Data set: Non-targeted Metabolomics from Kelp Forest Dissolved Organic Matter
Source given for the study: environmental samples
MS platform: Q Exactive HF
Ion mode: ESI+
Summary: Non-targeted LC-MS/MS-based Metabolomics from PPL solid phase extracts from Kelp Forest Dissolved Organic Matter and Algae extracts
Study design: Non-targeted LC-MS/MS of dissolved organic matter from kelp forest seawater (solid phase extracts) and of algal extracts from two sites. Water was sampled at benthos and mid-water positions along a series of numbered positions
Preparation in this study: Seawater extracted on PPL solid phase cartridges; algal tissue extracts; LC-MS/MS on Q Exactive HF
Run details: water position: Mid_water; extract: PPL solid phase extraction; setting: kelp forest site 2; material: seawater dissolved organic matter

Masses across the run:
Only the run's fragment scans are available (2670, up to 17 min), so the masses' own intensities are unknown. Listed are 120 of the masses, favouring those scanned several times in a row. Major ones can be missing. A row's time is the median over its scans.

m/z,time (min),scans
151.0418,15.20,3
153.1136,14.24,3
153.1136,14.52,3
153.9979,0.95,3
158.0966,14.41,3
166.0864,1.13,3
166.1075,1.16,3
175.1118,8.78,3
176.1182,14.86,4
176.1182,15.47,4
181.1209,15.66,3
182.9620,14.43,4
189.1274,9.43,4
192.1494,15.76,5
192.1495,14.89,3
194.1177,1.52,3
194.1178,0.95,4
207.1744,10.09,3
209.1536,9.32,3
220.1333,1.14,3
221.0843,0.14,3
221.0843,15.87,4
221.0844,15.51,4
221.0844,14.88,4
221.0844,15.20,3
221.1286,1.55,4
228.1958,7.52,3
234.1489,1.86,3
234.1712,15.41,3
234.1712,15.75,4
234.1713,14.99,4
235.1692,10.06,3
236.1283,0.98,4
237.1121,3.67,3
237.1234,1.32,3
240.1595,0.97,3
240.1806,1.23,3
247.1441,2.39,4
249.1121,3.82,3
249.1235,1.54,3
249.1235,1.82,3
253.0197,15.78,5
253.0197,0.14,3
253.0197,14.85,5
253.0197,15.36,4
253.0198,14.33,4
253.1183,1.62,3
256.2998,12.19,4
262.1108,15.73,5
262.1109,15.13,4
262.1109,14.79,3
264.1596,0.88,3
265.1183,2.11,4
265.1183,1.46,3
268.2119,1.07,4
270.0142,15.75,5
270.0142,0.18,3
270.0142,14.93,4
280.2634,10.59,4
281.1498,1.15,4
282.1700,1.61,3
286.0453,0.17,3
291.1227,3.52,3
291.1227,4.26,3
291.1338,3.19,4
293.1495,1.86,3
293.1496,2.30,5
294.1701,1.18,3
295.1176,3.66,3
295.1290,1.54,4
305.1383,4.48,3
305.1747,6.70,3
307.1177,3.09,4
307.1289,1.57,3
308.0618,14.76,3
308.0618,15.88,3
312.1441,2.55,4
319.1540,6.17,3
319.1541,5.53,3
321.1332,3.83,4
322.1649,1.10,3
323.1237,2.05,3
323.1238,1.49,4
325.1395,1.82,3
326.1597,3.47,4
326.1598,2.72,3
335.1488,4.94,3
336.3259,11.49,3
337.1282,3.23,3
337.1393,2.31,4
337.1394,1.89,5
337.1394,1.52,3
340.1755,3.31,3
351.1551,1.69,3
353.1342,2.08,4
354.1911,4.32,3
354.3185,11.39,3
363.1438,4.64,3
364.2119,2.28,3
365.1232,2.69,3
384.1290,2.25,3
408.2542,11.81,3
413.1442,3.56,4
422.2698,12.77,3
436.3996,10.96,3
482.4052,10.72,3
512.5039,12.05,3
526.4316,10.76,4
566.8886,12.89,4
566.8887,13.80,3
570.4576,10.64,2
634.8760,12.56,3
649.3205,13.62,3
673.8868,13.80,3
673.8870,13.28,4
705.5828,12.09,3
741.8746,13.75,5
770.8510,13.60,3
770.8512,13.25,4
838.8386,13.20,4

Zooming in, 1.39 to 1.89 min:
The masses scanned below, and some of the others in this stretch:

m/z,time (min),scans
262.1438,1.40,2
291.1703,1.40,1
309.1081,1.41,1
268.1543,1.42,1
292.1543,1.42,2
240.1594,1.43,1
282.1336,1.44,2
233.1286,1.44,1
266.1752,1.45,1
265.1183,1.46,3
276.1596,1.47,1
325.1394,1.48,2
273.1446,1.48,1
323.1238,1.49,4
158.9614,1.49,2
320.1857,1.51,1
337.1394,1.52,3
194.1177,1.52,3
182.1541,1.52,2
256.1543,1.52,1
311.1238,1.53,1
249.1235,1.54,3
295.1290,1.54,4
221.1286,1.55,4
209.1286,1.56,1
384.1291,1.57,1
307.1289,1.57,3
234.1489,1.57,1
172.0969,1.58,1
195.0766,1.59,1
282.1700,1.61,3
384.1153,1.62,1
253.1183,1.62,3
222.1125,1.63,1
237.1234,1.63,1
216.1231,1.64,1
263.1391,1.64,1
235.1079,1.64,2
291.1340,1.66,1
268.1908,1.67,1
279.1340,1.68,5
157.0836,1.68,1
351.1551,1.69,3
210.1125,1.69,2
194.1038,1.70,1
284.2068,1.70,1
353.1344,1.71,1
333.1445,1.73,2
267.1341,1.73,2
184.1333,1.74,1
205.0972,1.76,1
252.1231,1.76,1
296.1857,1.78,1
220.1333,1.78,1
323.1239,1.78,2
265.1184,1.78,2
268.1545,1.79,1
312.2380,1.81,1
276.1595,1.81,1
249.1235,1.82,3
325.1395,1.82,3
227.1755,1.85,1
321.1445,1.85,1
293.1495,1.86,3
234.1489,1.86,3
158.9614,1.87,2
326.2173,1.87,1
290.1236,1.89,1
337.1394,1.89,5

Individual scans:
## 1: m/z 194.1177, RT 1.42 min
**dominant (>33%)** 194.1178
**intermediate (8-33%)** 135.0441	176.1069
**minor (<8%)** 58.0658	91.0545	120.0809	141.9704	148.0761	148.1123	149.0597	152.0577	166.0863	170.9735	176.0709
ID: Ion formula C11H16NO2+; adduct and structure open.
Peak assignments: 194.1178 = C11H16NO2+ precursor | 176.1069 = C11H14NO+ loss of H2O | 166.0863 = C9H12NO2+ loss of C2H4 | 149.0597 = C9H9O2+ loss of C2H7N | 148.1123 = C10H14N+ loss of CH2O2 | 148.0761 = C9H10NO+ loss of C2H6O | 135.0441 = C8H7O2+ loss of C3H9N | 120.0809 = C8H10N+ loss of C3H6O2 | 91.0545 = C7H7+ | 58.0658 = C3H8N+

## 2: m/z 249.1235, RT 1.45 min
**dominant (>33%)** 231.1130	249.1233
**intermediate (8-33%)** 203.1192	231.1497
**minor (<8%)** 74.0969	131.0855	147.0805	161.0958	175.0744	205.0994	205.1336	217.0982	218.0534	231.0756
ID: Ion formula C13H17N2O3+; adduct and structure open.
Peak assignments: 249.1233 = C13H17N2O3+ precursor | 231.1130 = C13H15N2O2+ loss of H2O | 217.0982 = C12H13N2O2+ loss of CH4O | 205.1336 = C12H17N2O+ loss of CO2 | 203.1192 = C12H15N2O+ loss of CH2O2 | 161.0958 = C11H13O+ loss of C2H4N2O2 | 147.0805 = C10H11O+ | 131.0855 = C10H11+ | 74.0969 = C4H12N+

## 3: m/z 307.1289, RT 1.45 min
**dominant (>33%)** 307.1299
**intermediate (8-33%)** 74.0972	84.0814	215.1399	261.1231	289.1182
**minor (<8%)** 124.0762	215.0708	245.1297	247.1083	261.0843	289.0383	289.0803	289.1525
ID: Ion formula C15H19N2O5+; adduct and structure open.
Peak assignments: 307.1299 = C15H19N2O5+ precursor | 289.1182 = C15H17N2O4+ loss of H2O | 247.1083 = C13H15N2O3+ loss of C2H4O2 | 245.1297 = C14H17N2O2+ loss of CH2O3 | 215.0708 = C13H11O3+ loss of C2H8N2O2 | 124.0762 = C7H10NO+ | 84.0814 = C5H10N+ | 74.0972 = C4H12N+

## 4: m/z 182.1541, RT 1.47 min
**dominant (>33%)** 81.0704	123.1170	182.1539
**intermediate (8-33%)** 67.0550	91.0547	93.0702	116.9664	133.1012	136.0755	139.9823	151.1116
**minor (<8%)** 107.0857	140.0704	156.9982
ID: Ion formula C11H20NO+; adduct and structure open.
Peak assignments: 182.1539 = C11H20NO+ precursor | 151.1116 = C10H15O+ loss of CH5N | 133.1012 = C10H13+ | 123.1170 = C9H15+ loss of C2H5NO | 107.0857 = C8H11+ loss of C3H9NO | 93.0702 = C7H9+ loss of C4H11NO | 91.0547 = C7H7+ | 81.0704 = C6H9+ | 67.0550 = C5H7+

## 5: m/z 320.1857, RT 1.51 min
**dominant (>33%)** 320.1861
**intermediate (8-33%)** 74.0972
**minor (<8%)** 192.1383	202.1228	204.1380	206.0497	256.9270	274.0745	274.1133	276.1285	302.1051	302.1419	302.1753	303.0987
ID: Tentative composition C18H26NO4+.

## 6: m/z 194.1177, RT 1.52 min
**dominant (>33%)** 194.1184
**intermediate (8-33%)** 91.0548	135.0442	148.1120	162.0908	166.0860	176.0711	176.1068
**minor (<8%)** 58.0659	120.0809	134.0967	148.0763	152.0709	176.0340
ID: Ion formula C11H16NO2+; adduct and structure open.
Peak assignments: 194.1184 = C11H16NO2+ precursor | 176.1068 = C11H14NO+ loss of H2O | 166.0860 = C9H12NO2+ loss of C2H4 | 152.0709 = C8H10NO2+ loss of C3H6 | 148.1120 = C10H14N+ loss of CH2O2 | 148.0763 = C9H10NO+ loss of C2H6O | 135.0442 = C8H7O2+ loss of C3H9N | 134.0967 = C9H12N+ loss of C2H4O2 | 120.0809 = C8H10N+ loss of C3H6O2 | 91.0548 = C7H7+ | 58.0659 = C3H8N+

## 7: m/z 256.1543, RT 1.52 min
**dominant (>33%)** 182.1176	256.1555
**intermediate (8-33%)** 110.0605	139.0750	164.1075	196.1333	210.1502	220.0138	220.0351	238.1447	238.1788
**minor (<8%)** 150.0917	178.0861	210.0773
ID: Ion formula C13H22NO4+; adduct and structure open.
Peak assignments: 256.1555 = C13H22NO4+ precursor | 238.1447 = C13H20NO3+ loss of H2O | 210.1502 = C12H20NO2+ loss of CH2O2 | 196.1333 = C11H18NO2+ loss of C2H4O2 | 182.1176 = C10H16NO2+ loss of C3H6O2 | 178.0861 = C10H12NO2+ | 164.1075 = C10H14NO+ loss of C3H8O3 | 150.0917 = C9H12NO+ | 139.0750 = C8H11O2+ | 110.0605 = C6H8NO+

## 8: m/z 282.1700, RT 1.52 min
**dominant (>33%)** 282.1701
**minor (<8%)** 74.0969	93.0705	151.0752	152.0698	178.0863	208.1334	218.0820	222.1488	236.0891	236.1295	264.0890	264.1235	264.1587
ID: Ion C15H24NO4+, likely [M+H]+ of C15H23NO4; structure open.
Candidates for C15H23NO4 [M+H]+, with the chance of each: 11-azaartemisinin, CC1CCC2C(C)C(O)=NC3OC4(C)CCC1C32OO4, p=11% | other, p=89%
Peak assignments: 282.1701 = C15H24NO4+ precursor | 236.1295 = C13H18NO3+ loss of C2H6O | 222.1488 = C13H20NO2+ loss of C2H4O2 | 208.1334 = C12H18NO2+ loss of C3H6O2 | 178.0863 = C10H12NO2+ | 151.0752 = C9H11O2+ | 93.0705 = C7H9+ | 74.0969 = C4H12N+

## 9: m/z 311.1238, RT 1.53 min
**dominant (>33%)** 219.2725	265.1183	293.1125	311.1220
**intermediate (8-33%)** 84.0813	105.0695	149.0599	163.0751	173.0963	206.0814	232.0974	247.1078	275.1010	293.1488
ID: Losses from the precursor: CH2O2 to 265.1183, CH2O2 + H2O to 247.1078. Low-mass fragments fit 84.0813 C5H10N+. Commonly read as 84.0813 (lysine or pipecolate immonium), though other structures fit. No confident formula. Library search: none.

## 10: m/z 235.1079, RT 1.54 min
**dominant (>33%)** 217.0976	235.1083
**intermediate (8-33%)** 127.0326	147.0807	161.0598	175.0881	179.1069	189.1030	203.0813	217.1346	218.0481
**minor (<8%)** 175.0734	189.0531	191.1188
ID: Ion formula C12H15N2O3+; adduct and structure open.
Peak assignments: 235.1083 = C12H15N2O3+ precursor | 217.0976 = C12H13N2O2+ loss of H2O | 203.0813 = C11H11N2O2+ loss of CH4O | 191.1188 = C11H15N2O+ loss of CO2 | 189.1030 = C11H13N2O+ loss of CH2O2 | 179.1069 = C11H15O2+ loss of CN2O | 175.0881 = C10H11N2O+ loss of C2H4O2 | 161.0598 = C10H9O2+ loss of C2H6N2O | 147.0807 = C10H11O+ loss of C2H4N2O2

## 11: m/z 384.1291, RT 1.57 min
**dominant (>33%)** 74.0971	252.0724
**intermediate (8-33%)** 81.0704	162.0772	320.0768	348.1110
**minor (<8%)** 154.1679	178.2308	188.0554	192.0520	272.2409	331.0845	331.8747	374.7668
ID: Candidate ion formulas, none certain: C17H22NO9+, score 0.78. Assuming C17H22NO9+: fragment formulas: 320.0768 C15H14NO7+, 252.0724 C8H14NO8+, 188.0554 C7H10NO5+, 162.0772 C6H12NO4+, 81.0704 C6H9+. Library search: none.

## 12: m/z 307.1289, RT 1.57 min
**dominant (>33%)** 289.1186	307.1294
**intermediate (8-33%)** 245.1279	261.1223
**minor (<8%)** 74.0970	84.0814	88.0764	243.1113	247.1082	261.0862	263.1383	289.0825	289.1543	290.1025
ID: Ion formula C15H19N2O5+; adduct and structure open.
Peak assignments: 307.1294 = C15H19N2O5+ precursor | 290.1025 = C15H16NO5+ loss of NH3 | 289.1186 = C15H17N2O4+ loss of H2O | 247.1082 = C13H15N2O3+ loss of C2H4O2 | 243.1113 = C11H17NO5+• | 88.0764 = C4H10NO+ | 84.0814 = C5H10N+ | 74.0970 = C4H12N+

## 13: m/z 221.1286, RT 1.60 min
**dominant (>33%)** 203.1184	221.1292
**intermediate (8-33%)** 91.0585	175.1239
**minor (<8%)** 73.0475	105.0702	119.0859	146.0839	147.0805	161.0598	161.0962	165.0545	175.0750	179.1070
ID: Ion formula C12H17N2O2+; adduct and structure open.
Peak assignments: 221.1292 = C12H17N2O2+ precursor | 203.1184 = C12H15N2O+ loss of H2O | 179.1070 = C11H15O2+ loss of CH2N2 | 175.1239 = C11H15N2+ loss of CH2O2 | 175.0750 = C11H11O2+ loss of CH6N2 | 161.0962 = C11H13O+ loss of CH4N2O | 161.0598 = C10H9O2+ loss of C2H8N2 | 147.0805 = C10H11O+ loss of C2H6N2O | 146.0839 = C9H10N2+• | 119.0859 = C9H11+ | 105.0702 = C8H9+

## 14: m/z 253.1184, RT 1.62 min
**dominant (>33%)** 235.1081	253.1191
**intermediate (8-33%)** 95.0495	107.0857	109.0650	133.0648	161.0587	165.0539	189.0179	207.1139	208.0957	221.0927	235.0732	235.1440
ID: Ion formula C12H17N2O4+; adduct and structure open.
Peak assignments: 253.1191 = C12H17N2O4+ precursor | 235.1081 = C12H15N2O3+ loss of H2O | 221.0927 = C11H13N2O3+ loss of CH4O | 207.1139 = C11H15N2O2+ loss of CH2O2 | 133.0648 = C9H9O+ | 109.0650 = C7H9O+ | 107.0857 = C8H11+ | 95.0495 = C6H7O+

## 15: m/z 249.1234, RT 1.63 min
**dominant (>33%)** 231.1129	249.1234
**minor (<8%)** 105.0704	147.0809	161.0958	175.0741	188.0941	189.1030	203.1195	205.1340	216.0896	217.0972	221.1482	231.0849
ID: Ion formula C13H17N2O3+; adduct and structure open.
Peak assignments: 249.1234 = C13H17N2O3+ precursor | 231.1129 = C13H15N2O2+ loss of H2O | 217.0972 = C12H13N2O2+ loss of CH4O | 205.1340 = C12H17N2O+ loss of CO2 | 189.1030 = C11H13N2O+ loss of C2H4O2 | 161.0958 = C11H13O+ loss of C2H4N2O2 | 147.0809 = C10H11O+ | 105.0704 = C8H9+

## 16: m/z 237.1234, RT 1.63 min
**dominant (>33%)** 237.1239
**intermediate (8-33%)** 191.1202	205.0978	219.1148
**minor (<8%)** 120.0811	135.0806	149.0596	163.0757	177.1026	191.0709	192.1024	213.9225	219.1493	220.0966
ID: Ion C12H17N2O3+, likely [M+H]+ of C12H16N2O3; structure open.
Candidates for C12H16N2O3 [M+H]+, with the chance of each: Cyclobarbital, CCC1(C2=CCCCC2)C(=O)NC(=O)NC1=O, p=30% | other, p=70%
Peak assignments: 237.1239 = C12H17N2O3+ precursor | 220.0966 = C12H14NO3+ loss of NH3 | 205.0978 = C11H13N2O2+ loss of CH4O | 192.1024 = C11H14NO2+ loss of CH3NO | 191.0709 = C11H11O3+ loss of CH6N2 | 177.1026 = C10H13N2O+ loss of C2H4O2 | 163.0757 = C10H11O2+ loss of C2H6N2O | 149.0596 = C9H9O2+ loss of C3H8N2O | 135.0806 = C9H11O+ | 120.0811 = C8H10N+

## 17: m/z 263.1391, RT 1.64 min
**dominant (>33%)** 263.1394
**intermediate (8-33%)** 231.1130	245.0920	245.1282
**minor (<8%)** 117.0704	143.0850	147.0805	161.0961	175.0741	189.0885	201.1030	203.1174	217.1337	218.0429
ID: Ion formula C14H19N2O3+; adduct and structure open.
Peak assignments: 263.1394 = C14H19N2O3+ precursor | 245.1282 = C14H17N2O2+ loss of H2O | 231.1130 = C13H15N2O2+ loss of CH4O | 217.1337 = C13H17N2O+ loss of CH2O2 | 201.1030 = C12H13N2O+ loss of C2H6O2 | 161.0961 = C11H13O+ | 147.0805 = C10H11O+ | 143.0850 = C11H11+ | 117.0704 = C9H9+

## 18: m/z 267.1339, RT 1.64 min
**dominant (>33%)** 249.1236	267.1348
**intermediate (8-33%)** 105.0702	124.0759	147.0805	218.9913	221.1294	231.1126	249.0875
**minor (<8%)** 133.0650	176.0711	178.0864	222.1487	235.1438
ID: Ion C13H19N2O4+, likely [M+H]+ of C13H18N2O4; structure open.
Candidates for C13H18N2O4 [M+H]+, with the chance of each: COc1cc(OC)nc(C2CCCCC2C(=O)O)n1, p=19% | other, p=81%
Peak assignments: 267.1348 = C13H19N2O4+ precursor | 249.1236 = C13H17N2O3+ loss of H2O | 231.1126 = C13H15N2O2+ loss of 2 H2O | 221.1294 = C12H17N2O2+ loss of CH2O2 | 178.0864 = C10H12NO2+ loss of C3H7NO2 | 176.0711 = C10H10NO2+ loss of C3H9NO2 | 147.0805 = C10H11O+ | 133.0650 = C9H9O+ | 124.0759 = C7H10NO+ | 105.0702 = C8H9+

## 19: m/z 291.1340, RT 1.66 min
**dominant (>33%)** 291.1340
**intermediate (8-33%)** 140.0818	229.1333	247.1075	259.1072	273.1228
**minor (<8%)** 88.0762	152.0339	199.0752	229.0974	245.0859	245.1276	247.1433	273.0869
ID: Ion C15H19N2O4+, likely [M+H]+ of C15H18N2O4; structure open.

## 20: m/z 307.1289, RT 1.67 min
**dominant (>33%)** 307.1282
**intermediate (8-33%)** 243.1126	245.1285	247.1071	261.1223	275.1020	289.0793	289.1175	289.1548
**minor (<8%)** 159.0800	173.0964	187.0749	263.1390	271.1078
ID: Tentative composition C15H19N2O5+.

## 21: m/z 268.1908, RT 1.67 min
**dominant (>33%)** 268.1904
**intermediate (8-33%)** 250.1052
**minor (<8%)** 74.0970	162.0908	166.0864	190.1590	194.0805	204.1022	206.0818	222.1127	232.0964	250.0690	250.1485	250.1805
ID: Ion C15H26NO3+, likely [M+H]+ of C15H25NO3; structure open.

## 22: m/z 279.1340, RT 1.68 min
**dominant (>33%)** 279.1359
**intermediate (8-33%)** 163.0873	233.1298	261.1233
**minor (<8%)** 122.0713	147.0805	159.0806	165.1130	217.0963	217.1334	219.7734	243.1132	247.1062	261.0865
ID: Ion formula C14H19N2O4+; adduct and structure open.
Peak assignments: 279.1359 = C14H19N2O4+ precursor | 261.1233 = C14H17N2O3+ loss of H2O | 243.1132 = C14H15N2O2+ loss of 2 H2O | 233.1298 = C13H17N2O2+ loss of CH2O2 | 217.1334 = C13H17N2O+ loss of CH2O3 | 163.0873 = C9H11N2O+ | 159.0806 = C11H11O+ | 147.0805 = C10H11O+

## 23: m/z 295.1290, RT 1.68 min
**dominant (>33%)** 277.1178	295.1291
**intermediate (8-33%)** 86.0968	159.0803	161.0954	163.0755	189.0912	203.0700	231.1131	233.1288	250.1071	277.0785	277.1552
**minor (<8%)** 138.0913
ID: Ion C14H19N2O5+, likely [M+H]+ of C14H18N2O5; structure open.
Peak assignments: 295.1291 = C14H19N2O5+ precursor | 233.1288 = C13H17N2O2+ loss of CH2O3 | 231.1131 = C13H15N2O2+ loss of CH2O2 + H2O | 203.0700 = C12H11O3+ loss of C2H8N2O2 | 189.0912 = C12H13O2+ | 163.0755 = C10H11O2+ | 159.0803 = C11H11O+ | 138.0913 = C8H12NO+ | 86.0968 = C5H12N+

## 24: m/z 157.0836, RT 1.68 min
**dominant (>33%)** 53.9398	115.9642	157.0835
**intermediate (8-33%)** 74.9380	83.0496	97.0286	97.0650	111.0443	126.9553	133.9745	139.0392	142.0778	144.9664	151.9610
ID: Low-mass fragments fit 111.0443 C6H7O2+, 97.0286 C5H5O2+, 83.0496 C5H7O+. No confident formula. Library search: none.

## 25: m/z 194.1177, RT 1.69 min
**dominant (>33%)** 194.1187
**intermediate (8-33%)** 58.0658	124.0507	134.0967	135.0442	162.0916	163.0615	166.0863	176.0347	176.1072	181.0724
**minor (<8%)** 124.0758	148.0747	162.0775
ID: Tentative composition C11H16NO2+.
Peak assignments: 194.1187 = C11H16NO2+ precursor | 176.1072 = C11H14NO+ loss of H2O | 166.0863 = C9H12NO2+ loss of C2H4 | 162.0916 = C10H12NO+ loss of CH4O | 135.0442 = C8H7O2+ loss of C3H9N | 134.0967 = C9H12N+ loss of C2H4O2 | 124.0758 = C7H10NO+ loss of C4H6O | 58.0658 = C3H8N+

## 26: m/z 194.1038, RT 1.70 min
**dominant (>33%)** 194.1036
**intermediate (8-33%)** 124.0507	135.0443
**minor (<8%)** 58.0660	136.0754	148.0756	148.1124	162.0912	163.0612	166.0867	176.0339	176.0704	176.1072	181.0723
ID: Ion C8H12N5O+, likely [M+H]+ of C8H11N5O; structure open.

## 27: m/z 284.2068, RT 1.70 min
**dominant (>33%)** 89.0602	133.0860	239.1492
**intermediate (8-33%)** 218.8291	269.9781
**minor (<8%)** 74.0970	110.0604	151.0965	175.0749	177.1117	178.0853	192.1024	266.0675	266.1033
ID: Ion C12H30NO6+, likely [M+NH4]+ of C12H26O6; structure open.
Peak assignments: 239.1492 = C10H23O6+ loss of C2H7N | 151.0965 = C6H15O4+ | 133.0860 = C6H13O3+ | 89.0602 = C4H9O2+

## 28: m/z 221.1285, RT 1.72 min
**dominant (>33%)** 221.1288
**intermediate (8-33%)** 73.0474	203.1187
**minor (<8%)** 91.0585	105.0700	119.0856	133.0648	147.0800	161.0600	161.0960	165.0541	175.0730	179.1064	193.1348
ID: Ion formula C12H17N2O2+; adduct and structure open.
Peak assignments: 221.1288 = C12H17N2O2+ precursor | 203.1187 = C12H15N2O+ loss of H2O | 193.1348 = C11H17N2O+ loss of CO | 179.1064 = C11H15O2+ loss of CH2N2 | 161.0960 = C11H13O+ loss of CH4N2O | 161.0600 = C10H9O2+ loss of C2H8N2 | 147.0800 = C10H11O+ loss of C2H6N2O | 133.0648 = C9H9O+ loss of C3H8N2O | 119.0856 = C9H11+ | 105.0700 = C8H9+

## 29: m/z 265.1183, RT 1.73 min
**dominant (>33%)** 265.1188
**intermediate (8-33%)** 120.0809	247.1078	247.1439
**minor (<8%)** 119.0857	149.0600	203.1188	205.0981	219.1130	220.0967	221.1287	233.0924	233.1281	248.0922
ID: Ion formula C13H17N2O4+; adduct and structure open.
Peak assignments: 265.1188 = C13H17N2O4+ precursor | 248.0922 = C13H14NO4+ loss of NH3 | 247.1078 = C13H15N2O3+ loss of H2O | 233.0924 = C12H13N2O3+ loss of CH4O | 221.1287 = C12H17N2O2+ loss of CO2 | 220.0967 = C12H14NO3+ loss of CH3NO | 219.1130 = C12H15N2O2+ loss of CH2O2 | 205.0981 = C11H13N2O2+ loss of C2H4O2 | 203.1188 = C12H15N2O+ loss of CH2O3 | 149.0600 = C9H9O2+ | 120.0809 = C8H10N+ | 119.0857 = C9H11+

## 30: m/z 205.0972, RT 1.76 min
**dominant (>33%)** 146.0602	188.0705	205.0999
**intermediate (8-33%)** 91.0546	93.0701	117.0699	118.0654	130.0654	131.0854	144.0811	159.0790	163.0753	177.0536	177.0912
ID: Losses from the precursor: NH3 to 188.0705, C2H5NO2 to 130.0654. Candidate ion formulas, none certain: C11H13N2O2+, score 0.92. Top candidate: [M+H]+ of C11H12N2O2. Assuming C11H13N2O2+: peaks explained: 188.0705 C11H10NO2+, 163.0753 C10H11O2+, 146.0602 C9H8NO+, 144.0811 C10H10N+, 131.0854 C10H11+, 130.0654 C9H8N+, 118.0654 C8H8N+, 117.0699 C9H9+, 93.0701 C7H9+, 91.0546 C7H7+. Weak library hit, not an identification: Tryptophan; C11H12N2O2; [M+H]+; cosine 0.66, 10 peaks.

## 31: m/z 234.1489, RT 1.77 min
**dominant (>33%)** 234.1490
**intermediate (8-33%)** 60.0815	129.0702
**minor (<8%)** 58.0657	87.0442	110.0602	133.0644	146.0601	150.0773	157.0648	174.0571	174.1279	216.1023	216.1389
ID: Ion formula C14H20NO2+; adduct and structure open.
Peak assignments: 234.1490 = C14H20NO2+ precursor | 216.1389 = C14H18NO+ loss of H2O | 174.1279 = C12H16N+ loss of C2H4O2 | 157.0648 = C11H9O+ | 146.0601 = C9H8NO+ loss of C5H12O | 133.0644 = C9H9O+ | 129.0702 = C10H9+ | 110.0602 = C6H8NO+ | 87.0442 = C4H7O2+ | 60.0815 = C3H10N+ | 58.0657 = C3H8N+

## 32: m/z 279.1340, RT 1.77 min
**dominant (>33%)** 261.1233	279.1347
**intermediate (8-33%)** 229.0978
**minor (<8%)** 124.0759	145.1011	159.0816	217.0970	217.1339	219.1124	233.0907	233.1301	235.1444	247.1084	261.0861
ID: Ion formula C14H19N2O4+; adduct and structure open.
Peak assignments: 279.1347 = C14H19N2O4+ precursor | 261.1233 = C14H17N2O3+ loss of H2O | 247.1084 = C13H15N2O3+ loss of CH4O | 235.1444 = C13H19N2O2+ loss of CO2 | 233.1301 = C13H17N2O2+ loss of CH2O2 | 229.0978 = C13H13N2O2+ | 217.1339 = C13H17N2O+ loss of CH2O3 | 217.0970 = C12H13N2O2+ loss of C2H6O2 | 159.0816 = C11H11O+ | 145.1011 = C11H13+ | 124.0759 = C7H10NO+

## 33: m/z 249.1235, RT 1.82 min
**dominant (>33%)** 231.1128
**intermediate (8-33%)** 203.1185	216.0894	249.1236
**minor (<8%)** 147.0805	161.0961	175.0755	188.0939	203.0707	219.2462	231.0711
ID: Ion formula C13H17N2O3+; adduct and structure open.
Peak assignments: 249.1236 = C13H17N2O3+ precursor | 231.1128 = C13H15N2O2+ loss of H2O | 216.0894 = C12H12N2O2+• | 203.1185 = C12H15N2O+ loss of CH2O2

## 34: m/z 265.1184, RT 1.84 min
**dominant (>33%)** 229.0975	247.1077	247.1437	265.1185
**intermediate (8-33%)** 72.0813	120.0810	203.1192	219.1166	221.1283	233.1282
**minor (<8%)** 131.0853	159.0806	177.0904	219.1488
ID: Ion formula C13H17N2O4+; adduct and structure open.
Peak assignments: 265.1185 = C13H17N2O4+ precursor | 247.1077 = C13H15N2O3+ loss of H2O | 229.0975 = C13H13N2O2+ loss of 2 H2O | 221.1283 = C12H17N2O2+ loss of CO2 | 203.1192 = C12H15N2O+ loss of CH2O3 | 159.0806 = C11H11O+ | 131.0853 = C10H11+ | 120.0810 = C8H10N+ | 72.0813 = C4H10N+

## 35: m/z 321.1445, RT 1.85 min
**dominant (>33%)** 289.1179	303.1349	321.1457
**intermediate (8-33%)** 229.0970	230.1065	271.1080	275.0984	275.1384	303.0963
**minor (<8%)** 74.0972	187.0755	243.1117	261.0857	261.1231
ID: Ion formula C16H21N2O5+; adduct and structure open.

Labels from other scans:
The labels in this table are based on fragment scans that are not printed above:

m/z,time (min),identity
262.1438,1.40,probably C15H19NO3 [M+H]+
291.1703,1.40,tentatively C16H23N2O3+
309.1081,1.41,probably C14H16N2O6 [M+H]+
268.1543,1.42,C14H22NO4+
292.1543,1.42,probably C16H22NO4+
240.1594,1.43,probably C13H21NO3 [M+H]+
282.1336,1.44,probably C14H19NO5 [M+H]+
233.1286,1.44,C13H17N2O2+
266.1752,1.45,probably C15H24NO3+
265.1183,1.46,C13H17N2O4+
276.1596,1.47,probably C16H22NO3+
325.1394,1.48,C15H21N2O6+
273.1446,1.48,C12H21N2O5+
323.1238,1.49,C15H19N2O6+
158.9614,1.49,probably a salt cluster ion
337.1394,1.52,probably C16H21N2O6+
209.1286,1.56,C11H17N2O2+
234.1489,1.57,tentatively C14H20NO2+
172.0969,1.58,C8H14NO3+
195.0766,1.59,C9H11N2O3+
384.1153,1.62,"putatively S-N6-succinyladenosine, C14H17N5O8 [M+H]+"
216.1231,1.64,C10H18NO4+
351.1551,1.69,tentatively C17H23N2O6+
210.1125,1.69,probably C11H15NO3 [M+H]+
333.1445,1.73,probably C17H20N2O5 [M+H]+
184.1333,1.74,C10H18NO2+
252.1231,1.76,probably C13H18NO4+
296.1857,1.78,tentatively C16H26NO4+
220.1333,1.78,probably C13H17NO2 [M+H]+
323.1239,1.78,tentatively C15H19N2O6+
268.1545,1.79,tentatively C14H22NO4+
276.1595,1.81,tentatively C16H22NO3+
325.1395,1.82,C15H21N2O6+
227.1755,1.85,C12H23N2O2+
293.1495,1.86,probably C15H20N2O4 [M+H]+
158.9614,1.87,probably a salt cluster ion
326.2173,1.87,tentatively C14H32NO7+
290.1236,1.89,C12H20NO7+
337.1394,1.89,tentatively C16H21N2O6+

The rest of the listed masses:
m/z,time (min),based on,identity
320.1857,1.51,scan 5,tentatively C18H26NO4+
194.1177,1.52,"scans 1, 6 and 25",C11H16NO2+
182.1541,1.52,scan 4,C11H20NO+
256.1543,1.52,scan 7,C13H22NO4+
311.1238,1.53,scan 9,unassigned
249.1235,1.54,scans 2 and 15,C13H17N2O3+
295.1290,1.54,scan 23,probably C14H18N2O5 [M+H]+
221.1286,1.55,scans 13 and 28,C12H17N2O2+
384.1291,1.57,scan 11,unassigned
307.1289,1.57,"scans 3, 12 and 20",C15H19N2O5+
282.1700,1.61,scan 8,probably C15H23NO4 [M+H]+
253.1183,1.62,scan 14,C12H17N2O4+
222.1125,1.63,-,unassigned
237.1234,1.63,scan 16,probably C12H16N2O3 [M+H]+
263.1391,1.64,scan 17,C14H19N2O3+
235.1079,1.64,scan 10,C12H15N2O3+
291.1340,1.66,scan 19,probably C15H18N2O4 [M+H]+
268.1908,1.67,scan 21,probably C15H25NO3 [M+H]+
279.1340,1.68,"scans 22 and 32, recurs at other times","C14H19N2O4+ (perhaps background, or a peak's tail)"
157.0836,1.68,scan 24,unassigned
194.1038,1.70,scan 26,probably C8H11N5O [M+H]+
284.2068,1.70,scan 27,"probably C12H26O6 [M+NH4]+, in a PEG-type series, so probably a contaminant"
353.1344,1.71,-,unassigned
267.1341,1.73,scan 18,probably C13H18N2O4 [M+H]+
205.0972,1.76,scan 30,unassigned
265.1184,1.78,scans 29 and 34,C13H17N2O4+
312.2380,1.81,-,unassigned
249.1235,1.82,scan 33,C13H17N2O3+
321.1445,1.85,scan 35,probably C16H21N2O5+
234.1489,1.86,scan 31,C14H20NO2+